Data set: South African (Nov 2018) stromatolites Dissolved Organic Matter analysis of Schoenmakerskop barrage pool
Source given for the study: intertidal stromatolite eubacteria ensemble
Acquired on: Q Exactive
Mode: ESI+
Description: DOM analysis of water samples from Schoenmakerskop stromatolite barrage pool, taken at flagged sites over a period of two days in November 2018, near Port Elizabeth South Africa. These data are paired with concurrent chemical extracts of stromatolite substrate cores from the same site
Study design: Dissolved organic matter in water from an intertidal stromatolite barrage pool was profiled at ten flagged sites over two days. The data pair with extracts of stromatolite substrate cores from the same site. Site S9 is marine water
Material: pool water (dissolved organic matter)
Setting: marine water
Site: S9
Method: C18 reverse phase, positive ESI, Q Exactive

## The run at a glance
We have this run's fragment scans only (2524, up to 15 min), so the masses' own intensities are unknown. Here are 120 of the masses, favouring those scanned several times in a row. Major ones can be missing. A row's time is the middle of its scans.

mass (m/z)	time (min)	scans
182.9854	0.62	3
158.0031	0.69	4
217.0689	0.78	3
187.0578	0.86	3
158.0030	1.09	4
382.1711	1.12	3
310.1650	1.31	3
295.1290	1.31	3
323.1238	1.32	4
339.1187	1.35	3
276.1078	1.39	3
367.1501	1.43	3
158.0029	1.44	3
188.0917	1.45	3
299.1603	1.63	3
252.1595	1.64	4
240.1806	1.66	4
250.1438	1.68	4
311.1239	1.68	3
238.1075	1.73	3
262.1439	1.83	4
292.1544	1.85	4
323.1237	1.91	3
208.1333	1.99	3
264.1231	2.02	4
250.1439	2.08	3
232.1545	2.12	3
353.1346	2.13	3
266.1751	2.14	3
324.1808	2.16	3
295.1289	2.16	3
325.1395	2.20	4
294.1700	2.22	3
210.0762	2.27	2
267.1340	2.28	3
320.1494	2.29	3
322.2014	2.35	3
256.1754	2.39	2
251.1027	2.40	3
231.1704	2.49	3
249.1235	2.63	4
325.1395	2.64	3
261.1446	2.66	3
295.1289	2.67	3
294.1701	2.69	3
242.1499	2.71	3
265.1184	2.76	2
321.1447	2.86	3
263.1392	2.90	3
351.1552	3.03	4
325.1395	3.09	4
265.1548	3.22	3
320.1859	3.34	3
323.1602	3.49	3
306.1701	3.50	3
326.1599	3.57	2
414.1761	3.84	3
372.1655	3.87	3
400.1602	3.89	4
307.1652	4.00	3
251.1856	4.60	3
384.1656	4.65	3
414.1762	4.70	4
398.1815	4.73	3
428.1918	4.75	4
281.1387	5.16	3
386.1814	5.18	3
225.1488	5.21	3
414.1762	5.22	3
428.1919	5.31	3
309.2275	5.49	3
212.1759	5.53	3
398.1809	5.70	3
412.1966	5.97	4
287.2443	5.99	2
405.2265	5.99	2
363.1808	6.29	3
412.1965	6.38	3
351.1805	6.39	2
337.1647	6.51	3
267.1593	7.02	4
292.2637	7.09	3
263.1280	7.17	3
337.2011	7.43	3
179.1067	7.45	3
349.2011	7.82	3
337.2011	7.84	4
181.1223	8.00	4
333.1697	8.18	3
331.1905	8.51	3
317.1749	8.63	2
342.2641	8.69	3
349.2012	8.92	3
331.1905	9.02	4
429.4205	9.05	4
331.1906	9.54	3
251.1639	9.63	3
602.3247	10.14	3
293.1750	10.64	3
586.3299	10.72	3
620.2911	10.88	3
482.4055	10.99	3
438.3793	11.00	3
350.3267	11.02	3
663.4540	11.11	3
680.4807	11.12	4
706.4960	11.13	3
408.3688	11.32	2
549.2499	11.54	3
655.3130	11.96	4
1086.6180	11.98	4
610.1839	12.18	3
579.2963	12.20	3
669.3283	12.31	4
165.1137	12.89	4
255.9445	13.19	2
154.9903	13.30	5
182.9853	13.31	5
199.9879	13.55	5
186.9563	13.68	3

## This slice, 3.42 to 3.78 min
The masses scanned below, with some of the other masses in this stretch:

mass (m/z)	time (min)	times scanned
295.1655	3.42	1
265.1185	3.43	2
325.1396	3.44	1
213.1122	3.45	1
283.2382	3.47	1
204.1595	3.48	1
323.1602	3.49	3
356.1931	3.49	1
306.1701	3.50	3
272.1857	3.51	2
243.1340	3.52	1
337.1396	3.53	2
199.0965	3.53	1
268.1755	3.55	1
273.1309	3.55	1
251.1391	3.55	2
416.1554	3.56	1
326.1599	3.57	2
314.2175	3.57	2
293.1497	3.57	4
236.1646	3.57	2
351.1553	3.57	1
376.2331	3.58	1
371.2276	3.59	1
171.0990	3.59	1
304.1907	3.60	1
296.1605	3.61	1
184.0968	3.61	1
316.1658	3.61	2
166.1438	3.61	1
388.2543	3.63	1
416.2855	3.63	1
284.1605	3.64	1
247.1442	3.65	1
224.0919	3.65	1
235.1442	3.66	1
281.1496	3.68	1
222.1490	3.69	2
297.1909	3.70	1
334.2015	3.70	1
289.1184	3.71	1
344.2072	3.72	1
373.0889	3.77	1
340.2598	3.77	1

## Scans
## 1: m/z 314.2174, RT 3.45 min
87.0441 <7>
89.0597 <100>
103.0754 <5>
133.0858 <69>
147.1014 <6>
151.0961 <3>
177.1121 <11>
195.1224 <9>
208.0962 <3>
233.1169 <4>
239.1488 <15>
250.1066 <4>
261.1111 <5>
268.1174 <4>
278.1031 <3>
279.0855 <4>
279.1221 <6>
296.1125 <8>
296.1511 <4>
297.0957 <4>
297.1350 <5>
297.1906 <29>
Likely formula C13H28O7 ([M+NH4]+, ion C13H32NO7+). Estimated probability 0.96. Class: Organooxygen compounds.
Peak formulas, by exact mass: m/z 297.1906 C13H29O7+ | m/z 239.1488 C10H23O6+ | m/z 195.1224 C8H19O5+ | m/z 147.1014 C7H15O3+ | m/z 133.0858 C6H13O3+ | m/z 103.0754 C5H11O2+ | m/z 89.0597 C4H9O2+ | m/z 87.0441 C4H7O2+

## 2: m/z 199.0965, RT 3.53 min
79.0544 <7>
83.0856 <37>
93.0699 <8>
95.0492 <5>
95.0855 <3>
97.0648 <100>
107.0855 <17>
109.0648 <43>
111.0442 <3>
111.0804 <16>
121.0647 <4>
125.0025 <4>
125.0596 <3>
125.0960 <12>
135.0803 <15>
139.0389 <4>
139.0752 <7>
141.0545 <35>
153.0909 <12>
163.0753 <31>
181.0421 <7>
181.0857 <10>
Likely formula C10H14O4 ([M+H]+, ion C10H15O4+). Estimated probability 0.97.
Peak formulas, by exact mass: m/z 181.0857 C10H13O3+ | m/z 163.0753 C10H11O2+ | m/z 153.0909 C9H13O2+ | m/z 141.0545 C7H9O3+ | m/z 139.0752 C8H11O2+ | m/z 139.0389 C7H7O3+ | m/z 135.0803 C9H11O+ | m/z 125.0960 C8H13O+ | m/z 111.0804 C7H11O+ | m/z 109.0648 C7H9O+ | m/z 107.0855 C8H11+ | m/z 97.0648 C6H9O+ | m/z 95.0492 C6H7O+ | m/z 93.0699 C7H9+ | m/z 83.0856 C6H11+ | m/z 79.0544 C6H7+

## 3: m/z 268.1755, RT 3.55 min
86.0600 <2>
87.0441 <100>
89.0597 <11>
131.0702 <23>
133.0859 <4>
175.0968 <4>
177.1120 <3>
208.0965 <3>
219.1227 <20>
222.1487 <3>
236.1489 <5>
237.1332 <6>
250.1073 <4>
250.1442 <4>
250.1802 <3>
Likely formula C11H22O6 ([M+NH4]+, ion C11H26NO6+). Estimated probability 0.98.
Peak formulas, by exact mass: m/z 237.1332 C10H21O6+ | m/z 236.1489 C10H22NO5+ | m/z 219.1227 C10H19O5+ | m/z 131.0702 C6H11O3+ | m/z 89.0597 C4H9O2+ | m/z 87.0441 C4H7O2+
Ranked candidates for C11H22O6 [M+NH4]+: methyl 3-[2-[2-(2-methoxyethoxy)ethoxy]ethoxy]propanoate, COCCOCCOCCOCCC(=O)OC 0.12 | none of these 0.88

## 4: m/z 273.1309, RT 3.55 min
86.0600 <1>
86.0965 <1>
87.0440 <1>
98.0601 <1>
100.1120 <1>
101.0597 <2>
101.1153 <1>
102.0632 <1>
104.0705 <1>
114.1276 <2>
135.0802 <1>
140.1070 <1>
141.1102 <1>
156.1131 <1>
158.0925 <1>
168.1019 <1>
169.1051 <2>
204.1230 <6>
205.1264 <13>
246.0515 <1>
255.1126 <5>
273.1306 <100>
Elutes with scan 3, and the two masses fit one molecule, C11H22O6, as [M+NH4]+ there and [M+Na]+ here. The ion is then C11H22NaO6+.

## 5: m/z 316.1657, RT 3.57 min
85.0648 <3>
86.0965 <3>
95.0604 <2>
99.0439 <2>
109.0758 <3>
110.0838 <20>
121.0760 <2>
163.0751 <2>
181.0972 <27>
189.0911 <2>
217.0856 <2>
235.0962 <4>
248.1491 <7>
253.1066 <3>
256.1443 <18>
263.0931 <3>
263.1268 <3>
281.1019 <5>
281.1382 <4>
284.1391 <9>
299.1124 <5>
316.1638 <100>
Best ion formula, uncertain: C17H22N3O3+. This ion alone may not settle the call. Estimated probability 0.65.
Peak formulas, by exact mass: m/z 316.1638 precursor | m/z 284.1391 C16H18N3O2+ | m/z 263.1268 C13H17N3O3+• | m/z 256.1443 C15H18N3O+ | m/z 217.0856 C13H13O3+ | m/z 189.0911 C12H13O2+ | m/z 181.0972 C9H13N2O2+ | m/z 163.0751 C10H11O2+ | m/z 121.0760 C7H9N2+ | m/z 109.0758 C6H9N2+ | m/z 99.0439 C5H7O2+ | m/z 95.0604 C5H7N2+ | m/z 86.0965 C5H12N+ | m/z 85.0648 C5H9O+

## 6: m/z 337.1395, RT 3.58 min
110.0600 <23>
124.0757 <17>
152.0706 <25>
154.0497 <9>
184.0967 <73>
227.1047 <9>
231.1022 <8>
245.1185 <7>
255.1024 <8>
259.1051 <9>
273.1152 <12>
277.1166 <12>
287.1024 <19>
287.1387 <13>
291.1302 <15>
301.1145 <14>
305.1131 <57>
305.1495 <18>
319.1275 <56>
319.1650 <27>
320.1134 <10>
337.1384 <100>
Ion formula C16H21N2O6+; adduct and structure open. Estimated probability 0.95.
Peak formulas, by exact mass: m/z 337.1384 precursor | m/z 320.1134 C16H18NO6+ | m/z 305.1131 C15H17N2O5+ | m/z 287.1024 C15H15N2O4+ | m/z 259.1051 C11H17NO6+• | m/z 231.1022 C14H15O3+ | m/z 184.0967 C9H14NO3+ | m/z 154.0497 C7H8NO3+ | m/z 152.0706 C8H10NO2+ | m/z 124.0757 C7H10NO+ | m/z 110.0600 C6H8NO+

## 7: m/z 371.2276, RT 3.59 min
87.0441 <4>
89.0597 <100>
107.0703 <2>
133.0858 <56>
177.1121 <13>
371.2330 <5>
Ion formula C16H35O9+; adduct and structure open. Estimated probability 0.99. Class: Organooxygen compounds.
Peak formulas, by exact mass: m/z 177.1121 C8H17O4+ | m/z 133.0858 C6H13O3+ | m/z 89.0597 C4H9O2+ | m/z 87.0441 C4H7O2+

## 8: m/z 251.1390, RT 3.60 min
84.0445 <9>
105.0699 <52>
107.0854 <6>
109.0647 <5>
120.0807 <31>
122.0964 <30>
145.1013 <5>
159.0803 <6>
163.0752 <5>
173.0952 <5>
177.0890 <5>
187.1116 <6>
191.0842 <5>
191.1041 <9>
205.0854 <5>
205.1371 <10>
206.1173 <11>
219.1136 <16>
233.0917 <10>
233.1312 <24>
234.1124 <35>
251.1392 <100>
Likely formula C13H18N2O3 ([M+H]+, ion C13H19N2O3+). A better scan would help confirm this. Estimated probability 0.78.
Peak formulas, by exact mass: m/z 251.1392 precursor | m/z 234.1124 C13H16NO3+ | m/z 219.1136 C12H15N2O2+ | m/z 206.1173 C12H16NO2+ | m/z 205.0854 C12H13O3+ | m/z 173.0952 C12H13O+ | m/z 163.0752 C10H11O2+ | m/z 159.0803 C11H11O+ | m/z 145.1013 C11H13+ | m/z 122.0964 C8H12N+ | m/z 120.0807 C8H10N+ | m/z 109.0647 C7H9O+ | m/z 107.0854 C8H11+ | m/z 105.0699 C8H9+ | m/z 84.0445 C4H6NO+

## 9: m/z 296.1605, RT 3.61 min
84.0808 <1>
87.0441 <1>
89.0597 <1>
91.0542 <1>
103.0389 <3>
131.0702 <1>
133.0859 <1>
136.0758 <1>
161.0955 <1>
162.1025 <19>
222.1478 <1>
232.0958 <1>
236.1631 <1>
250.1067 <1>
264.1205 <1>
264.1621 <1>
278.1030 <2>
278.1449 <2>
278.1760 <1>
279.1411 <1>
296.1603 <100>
Best ion formula, uncertain: C14H22N3O4+. This ion alone may not settle the call. Estimated probability 0.84.
Peak formulas, by exact mass: m/z 296.1603 precursor | m/z 232.0958 C13H14NO3+ | m/z 162.1025 C9H12N3+ | m/z 103.0389 C4H7O3+ | m/z 87.0441 C4H7O2+

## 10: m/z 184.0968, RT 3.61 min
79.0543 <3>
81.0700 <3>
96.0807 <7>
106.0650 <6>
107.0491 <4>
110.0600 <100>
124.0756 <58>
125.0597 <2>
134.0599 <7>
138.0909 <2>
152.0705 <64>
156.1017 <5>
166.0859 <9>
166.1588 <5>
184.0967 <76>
Ion formula C9H14NO3+; adduct and structure open. Estimated probability 1.00.
Peak formulas, by exact mass: m/z 184.0967 precursor | m/z 166.0859 C9H12NO2+ | m/z 156.1017 C8H14NO2+ | m/z 152.0705 C8H10NO2+ | m/z 134.0599 C8H8NO+ | m/z 124.0756 C7H10NO+ | m/z 110.0600 C6H8NO+ | m/z 107.0491 C7H7O+ | m/z 106.0650 C7H8N+ | m/z 96.0807 C6H10N+

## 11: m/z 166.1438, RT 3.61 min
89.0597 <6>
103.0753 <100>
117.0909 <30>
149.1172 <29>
Likely formula C7H16O3 ([M+NH4]+, ion C7H20NO3+). Estimated probability 0.98.
Peak formulas, by exact mass: m/z 149.1172 C7H17O3+ | m/z 117.0909 C6H13O2+ | m/z 103.0753 C5H11O2+ | m/z 89.0597 C4H9O2+
Ranked candidates for C7H16O3 [M+NH4]+: 1-ethoxy-2-(2-methoxyethoxy)ethane, CCOCCOCCOC 0.07 | 1-ethoxy-2,3-dimethoxypropane, CCOCC(COC)OC 0.03 | none of these 0.90

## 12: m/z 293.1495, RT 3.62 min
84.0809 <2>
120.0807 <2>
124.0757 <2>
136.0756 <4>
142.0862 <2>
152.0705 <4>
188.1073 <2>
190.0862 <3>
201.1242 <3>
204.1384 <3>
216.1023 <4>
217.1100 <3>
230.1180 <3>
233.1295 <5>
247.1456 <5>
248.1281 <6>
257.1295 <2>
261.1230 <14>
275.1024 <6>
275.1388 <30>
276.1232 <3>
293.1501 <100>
Likely formula C15H20N2O4 ([M+H]+, ion C15H21N2O4+). Estimated probability 0.73.
Peak formulas, by exact mass: m/z 293.1501 precursor | m/z 276.1232 C15H18NO4+ | m/z 275.1388 C15H19N2O3+ | m/z 261.1230 C14H17N2O3+ | m/z 248.1281 C14H18NO3+ | m/z 230.1180 C14H16NO2+ | m/z 216.1023 C13H14NO2+ | m/z 204.1384 C13H18NO+ | m/z 201.1242 C9H17N2O3+ | m/z 190.0862 C11H12NO2+ | m/z 188.1073 C12H14NO+ | m/z 152.0705 C8H10NO2+ | m/z 142.0862 C7H12NO2+ | m/z 136.0756 C8H10NO+ | m/z 124.0757 C7H10NO+ | m/z 120.0807 C8H10N+ | m/z 84.0809 C5H10N+
Ranked candidates for C15H20N2O4 [M+H]+: Bripiodionen, CC(C)C1OC(=C2C(=O)C(CC(N)=O)N=C2O)C=CC1C 0.06 | Epiderstatin, CC1CC(C)C(O)=NC1=CC(=O)CC1CC(=O)N=C(O)C1 0.05 | none of these 0.89

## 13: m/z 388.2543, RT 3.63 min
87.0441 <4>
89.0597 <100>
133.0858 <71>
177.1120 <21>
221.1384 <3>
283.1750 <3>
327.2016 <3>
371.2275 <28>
[M+NH4]+ of C16H34O9: Octaethylene glycol, OCCOCCOCCOCCOCCOCCOCCOCCO. Estimated probability 0.91. Class: Organooxygen compounds.
Peak formulas, by exact mass: m/z 371.2275 C16H35O9+ | m/z 177.1120 C8H17O4+ from *CCOCCOCCOCCO | m/z 133.0858 C6H13O3+ from *CCOCCOCCO | m/z 89.0597 C4H9O2+ from *CCOCCO | m/z 87.0441 C4H7O2+
Ranked candidates for C16H34O9 [M+NH4]+: Octaethylene glycol, OCCOCCOCCOCCOCCOCCOCCOCCO 0.91 | none of these 0.09

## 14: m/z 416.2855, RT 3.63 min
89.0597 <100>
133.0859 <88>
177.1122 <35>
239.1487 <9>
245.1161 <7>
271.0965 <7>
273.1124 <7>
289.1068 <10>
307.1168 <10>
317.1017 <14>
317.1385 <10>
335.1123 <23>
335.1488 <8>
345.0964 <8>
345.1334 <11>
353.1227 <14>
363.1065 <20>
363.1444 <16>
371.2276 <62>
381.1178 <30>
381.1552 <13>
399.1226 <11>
Likely formula C18H38O9 ([M+NH4]+, ion C18H42NO9+). Estimated probability 0.95. Class: Organooxygen compounds.
Peak formulas, by exact mass: m/z 371.2276 C16H35O9+ | m/z 239.1487 C10H23O6+ | m/z 177.1122 C8H17O4+ | m/z 133.0859 C6H13O3+ | m/z 89.0597 C4H9O2+

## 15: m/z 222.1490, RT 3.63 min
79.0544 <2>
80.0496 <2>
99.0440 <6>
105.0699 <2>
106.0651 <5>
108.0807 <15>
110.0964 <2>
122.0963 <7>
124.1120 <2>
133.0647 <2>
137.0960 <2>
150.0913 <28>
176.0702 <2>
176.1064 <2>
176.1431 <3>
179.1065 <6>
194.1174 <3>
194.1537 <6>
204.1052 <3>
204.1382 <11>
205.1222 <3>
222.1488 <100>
Ion formula C13H20NO2+; adduct and structure open. Estimated probability 1.00.
Peak formulas, by exact mass: m/z 222.1488 precursor | m/z 205.1222 C13H17O2+ | m/z 204.1382 C13H18NO+ | m/z 194.1537 C12H20NO+ | m/z 194.1174 C11H16NO2+ | m/z 179.1065 C11H15O2+ | m/z 176.1431 C12H18N+ | m/z 176.1064 C11H14NO+ | m/z 150.0913 C9H12NO+ | m/z 137.0960 C9H13O+ | m/z 133.0647 C9H9O+ | m/z 124.1120 C8H14N+ | m/z 122.0963 C8H12N+ | m/z 110.0964 C7H12N+ | m/z 108.0807 C7H10N+ | m/z 106.0651 C7H8N+ | m/z 105.0699 C8H9+ | m/z 99.0440 C5H7O2+ | m/z 80.0496 C5H6N+ | m/z 79.0544 C6H7+

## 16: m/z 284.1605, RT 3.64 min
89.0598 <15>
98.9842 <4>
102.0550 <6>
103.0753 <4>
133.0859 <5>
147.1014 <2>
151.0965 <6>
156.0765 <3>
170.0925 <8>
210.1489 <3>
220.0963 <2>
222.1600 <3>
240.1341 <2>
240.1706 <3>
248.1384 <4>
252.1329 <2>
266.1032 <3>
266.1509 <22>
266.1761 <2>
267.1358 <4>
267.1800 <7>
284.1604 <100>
Ion formula C13H22N3O4+; adduct and structure open. Estimated probability 0.91.
Peak formulas, by exact mass: m/z 284.1604 precursor | m/z 248.1384 C13H18N3O2+ | m/z 240.1706 C12H22N3O2+ | m/z 240.1341 C11H18N3O3+ | m/z 222.1600 C12H20N3O+ | m/z 220.0963 C12H14NO3+ | m/z 210.1489 C12H20NO2+ | m/z 170.0925 C7H12N3O2+ | m/z 156.0765 C6H10N3O2+ | m/z 151.0965 C6H15O4+ | m/z 147.1014 C7H15O3+ | m/z 133.0859 C6H13O3+ | m/z 103.0753 C5H11O2+ | m/z 102.0550 C4H8NO2+ | m/z 89.0598 C4H9O2+

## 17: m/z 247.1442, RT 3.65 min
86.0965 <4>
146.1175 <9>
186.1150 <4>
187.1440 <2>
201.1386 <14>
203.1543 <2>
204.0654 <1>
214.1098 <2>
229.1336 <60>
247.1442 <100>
Ion formula C14H19N2O2+; adduct and structure open. Estimated probability 1.00.
Peak formulas, by exact mass: m/z 247.1442 precursor | m/z 229.1336 C14H17N2O+ | m/z 201.1386 C13H17N2+ | m/z 86.0965 C5H12N+

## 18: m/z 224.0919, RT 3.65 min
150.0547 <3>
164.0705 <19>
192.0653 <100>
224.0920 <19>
Ion formula C11H14NO4+; adduct and structure open. Estimated probability 0.99.
Peak formulas, by exact mass: m/z 224.0920 precursor | m/z 192.0653 C10H10NO3+ | m/z 164.0705 C9H10NO2+

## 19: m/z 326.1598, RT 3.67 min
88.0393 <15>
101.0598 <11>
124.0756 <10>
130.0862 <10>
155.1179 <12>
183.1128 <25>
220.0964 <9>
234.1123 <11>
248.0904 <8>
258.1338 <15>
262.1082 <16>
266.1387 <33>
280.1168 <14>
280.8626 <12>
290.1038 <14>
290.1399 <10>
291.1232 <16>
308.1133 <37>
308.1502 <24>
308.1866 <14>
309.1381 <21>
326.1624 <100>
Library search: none. No confident formula. Losses from the precursor: H2O to 308.1502, H2O + NH3 to 291.1232, C2H6O to 280.1168, C2H4O2 to 266.1387. Fragments with one fitting formula: 155.1179 C8H15N2O+, 130.0862 C6H12NO2+, 124.0756 C7H10NO+, 101.0598 C5H9O2+, 88.0393 C3H6NO2+.

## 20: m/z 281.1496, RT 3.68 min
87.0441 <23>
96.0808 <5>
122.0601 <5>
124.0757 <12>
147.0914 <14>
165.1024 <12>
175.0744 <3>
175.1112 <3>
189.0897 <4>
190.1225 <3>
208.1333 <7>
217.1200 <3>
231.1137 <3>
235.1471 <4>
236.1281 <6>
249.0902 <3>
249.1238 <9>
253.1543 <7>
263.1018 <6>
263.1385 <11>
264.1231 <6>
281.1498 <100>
Best ion formula, uncertain: C14H21N2O4+. Estimated probability 0.88.
Peak formulas, by exact mass: m/z 281.1498 precursor | m/z 264.1231 C14H18NO4+ | m/z 263.1385 C14H19N2O3+ | m/z 253.1543 C13H21N2O3+ | m/z 249.1238 C13H17N2O3+ | m/z 236.1281 C13H18NO3+ | m/z 231.1137 C13H15N2O2+ | m/z 208.1333 C12H18NO2+ | m/z 190.1225 C12H16NO+ | m/z 175.1112 C12H15O+ | m/z 175.0744 C11H11O2+ | m/z 165.1024 C9H13N2O+ | m/z 147.0914 C9H11N2+ | m/z 124.0757 C7H10NO+ | m/z 122.0601 C7H8NO+ | m/z 96.0808 C6H10N+ | m/z 87.0441 C4H7O2+

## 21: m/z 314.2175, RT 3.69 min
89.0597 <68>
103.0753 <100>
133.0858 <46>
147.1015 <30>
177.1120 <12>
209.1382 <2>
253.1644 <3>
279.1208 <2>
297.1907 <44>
Likely formula C13H28O7 ([M+NH4]+, ion C13H32NO7+). Estimated probability 0.99.
Peak formulas, by exact mass: m/z 297.1907 C13H29O7+ | m/z 147.1015 C7H15O3+ | m/z 133.0858 C6H13O3+ | m/z 103.0753 C5H11O2+ | m/z 89.0597 C4H9O2+
Ranked candidates for C13H28O7 [M+NH4]+: hexaethylene glycol monomethyl ether, COCCOCCOCCOCCOCCOCCO 0.46 | none of these 0.54

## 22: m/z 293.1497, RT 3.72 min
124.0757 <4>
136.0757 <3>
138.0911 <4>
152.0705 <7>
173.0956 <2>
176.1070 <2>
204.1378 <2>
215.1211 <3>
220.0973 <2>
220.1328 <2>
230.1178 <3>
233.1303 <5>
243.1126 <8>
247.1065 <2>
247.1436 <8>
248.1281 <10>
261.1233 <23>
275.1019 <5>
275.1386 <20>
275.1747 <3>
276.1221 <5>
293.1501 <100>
Ion formula C15H21N2O4+; adduct and structure open. Estimated probability 0.99.
Peak formulas, by exact mass: m/z 293.1501 precursor | m/z 276.1221 C15H18NO4+ | m/z 275.1386 C15H19N2O3+ | m/z 261.1233 C14H17N2O3+ | m/z 248.1281 C14H18NO3+ | m/z 247.1436 C14H19N2O2+ | m/z 243.1126 C14H15N2O2+ | m/z 230.1178 C14H16NO2+ | m/z 220.1328 C13H18NO2+ | m/z 220.0973 C12H14NO3+ | m/z 204.1378 C13H18NO+ | m/z 176.1070 C11H14NO+ | m/z 173.0956 C12H13O+ | m/z 152.0705 C8H10NO2+ | m/z 138.0911 C8H12NO+ | m/z 136.0757 C8H10NO+ | m/z 124.0757 C7H10NO+

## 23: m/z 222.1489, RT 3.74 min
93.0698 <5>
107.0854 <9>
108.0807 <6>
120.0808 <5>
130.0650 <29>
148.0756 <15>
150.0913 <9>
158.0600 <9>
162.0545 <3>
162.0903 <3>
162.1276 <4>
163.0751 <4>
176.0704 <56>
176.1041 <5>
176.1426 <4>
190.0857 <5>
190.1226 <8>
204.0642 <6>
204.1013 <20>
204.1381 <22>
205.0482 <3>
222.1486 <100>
Best ion formula, uncertain: C13H20NO2+.

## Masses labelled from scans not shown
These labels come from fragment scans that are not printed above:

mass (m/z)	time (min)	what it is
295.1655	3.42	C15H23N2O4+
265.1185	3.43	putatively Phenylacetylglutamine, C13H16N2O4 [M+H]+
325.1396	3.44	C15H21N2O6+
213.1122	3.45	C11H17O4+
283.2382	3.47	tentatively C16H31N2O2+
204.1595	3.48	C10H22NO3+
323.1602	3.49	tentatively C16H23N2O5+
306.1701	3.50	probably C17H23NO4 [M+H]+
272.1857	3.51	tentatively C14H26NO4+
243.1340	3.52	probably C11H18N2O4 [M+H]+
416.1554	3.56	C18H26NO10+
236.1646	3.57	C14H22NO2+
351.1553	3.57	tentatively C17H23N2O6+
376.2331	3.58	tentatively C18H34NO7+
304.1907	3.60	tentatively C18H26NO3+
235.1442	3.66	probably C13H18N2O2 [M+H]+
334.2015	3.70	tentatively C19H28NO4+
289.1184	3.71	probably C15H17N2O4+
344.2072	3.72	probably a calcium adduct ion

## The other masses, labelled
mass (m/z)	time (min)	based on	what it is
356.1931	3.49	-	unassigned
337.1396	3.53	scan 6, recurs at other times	C16H21N2O6+ (perhaps background, or a peak's tail)
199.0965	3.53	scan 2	probably C10H14O4 [M+H]+
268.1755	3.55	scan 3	probably C11H22O6 [M+NH4]+
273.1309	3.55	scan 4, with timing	probably [M+Na]+ of the molecule that gives 268.1755 (C11H22O6)
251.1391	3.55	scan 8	probably C13H18N2O3 [M+H]+
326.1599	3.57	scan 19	unassigned
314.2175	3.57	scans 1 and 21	probably C13H28O7 [M+NH4]+
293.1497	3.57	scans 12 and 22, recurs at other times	probably C15H20N2O4 [M+H]+ (perhaps background, or a peak's tail)
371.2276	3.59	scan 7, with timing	probably [M+H]+ of the molecule that gives 388.2543 (Octaethylene glycol), usually a lab contaminant
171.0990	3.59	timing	probably [M+Na]+ of the molecule that gives 166.1438 (C7H16O3)
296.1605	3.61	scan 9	tentatively C14H22N3O4+
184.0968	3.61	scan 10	C9H14NO3+
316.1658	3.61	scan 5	tentatively C17H22N3O3+
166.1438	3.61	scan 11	probably C7H16O3 [M+NH4]+
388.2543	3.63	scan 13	Octaethylene glycol, C16H34O9 [M+NH4]+, usually a lab contaminant
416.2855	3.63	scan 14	probably C18H38O9 [M+NH4]+, in a PEG-type series, so probably a contaminant
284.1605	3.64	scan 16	C13H22N3O4+
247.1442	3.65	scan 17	C14H19N2O2+
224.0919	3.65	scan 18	C11H14NO4+
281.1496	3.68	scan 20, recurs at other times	tentatively C14H21N2O4+ (perhaps background, or a peak's tail)
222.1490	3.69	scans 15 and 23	C13H20NO2+
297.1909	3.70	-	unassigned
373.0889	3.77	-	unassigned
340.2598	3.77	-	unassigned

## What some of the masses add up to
- At 3.55 min, 2 masses probably come from one molecule, C11H22O6: 268.1755 [M+NH4]+ and 273.1309 [M+Na]+.
- At 3.61 min, 2 masses probably come from one molecule, C7H16O3: 166.1438 [M+NH4]+ and 171.0990 [M+Na]+.
- At 3.63 min, 2 masses probably come from one molecule, Octaethylene glycol (C16H34O9), usually a lab contaminant: 388.2543 [M+NH4]+ and 371.2276 [M+H]+.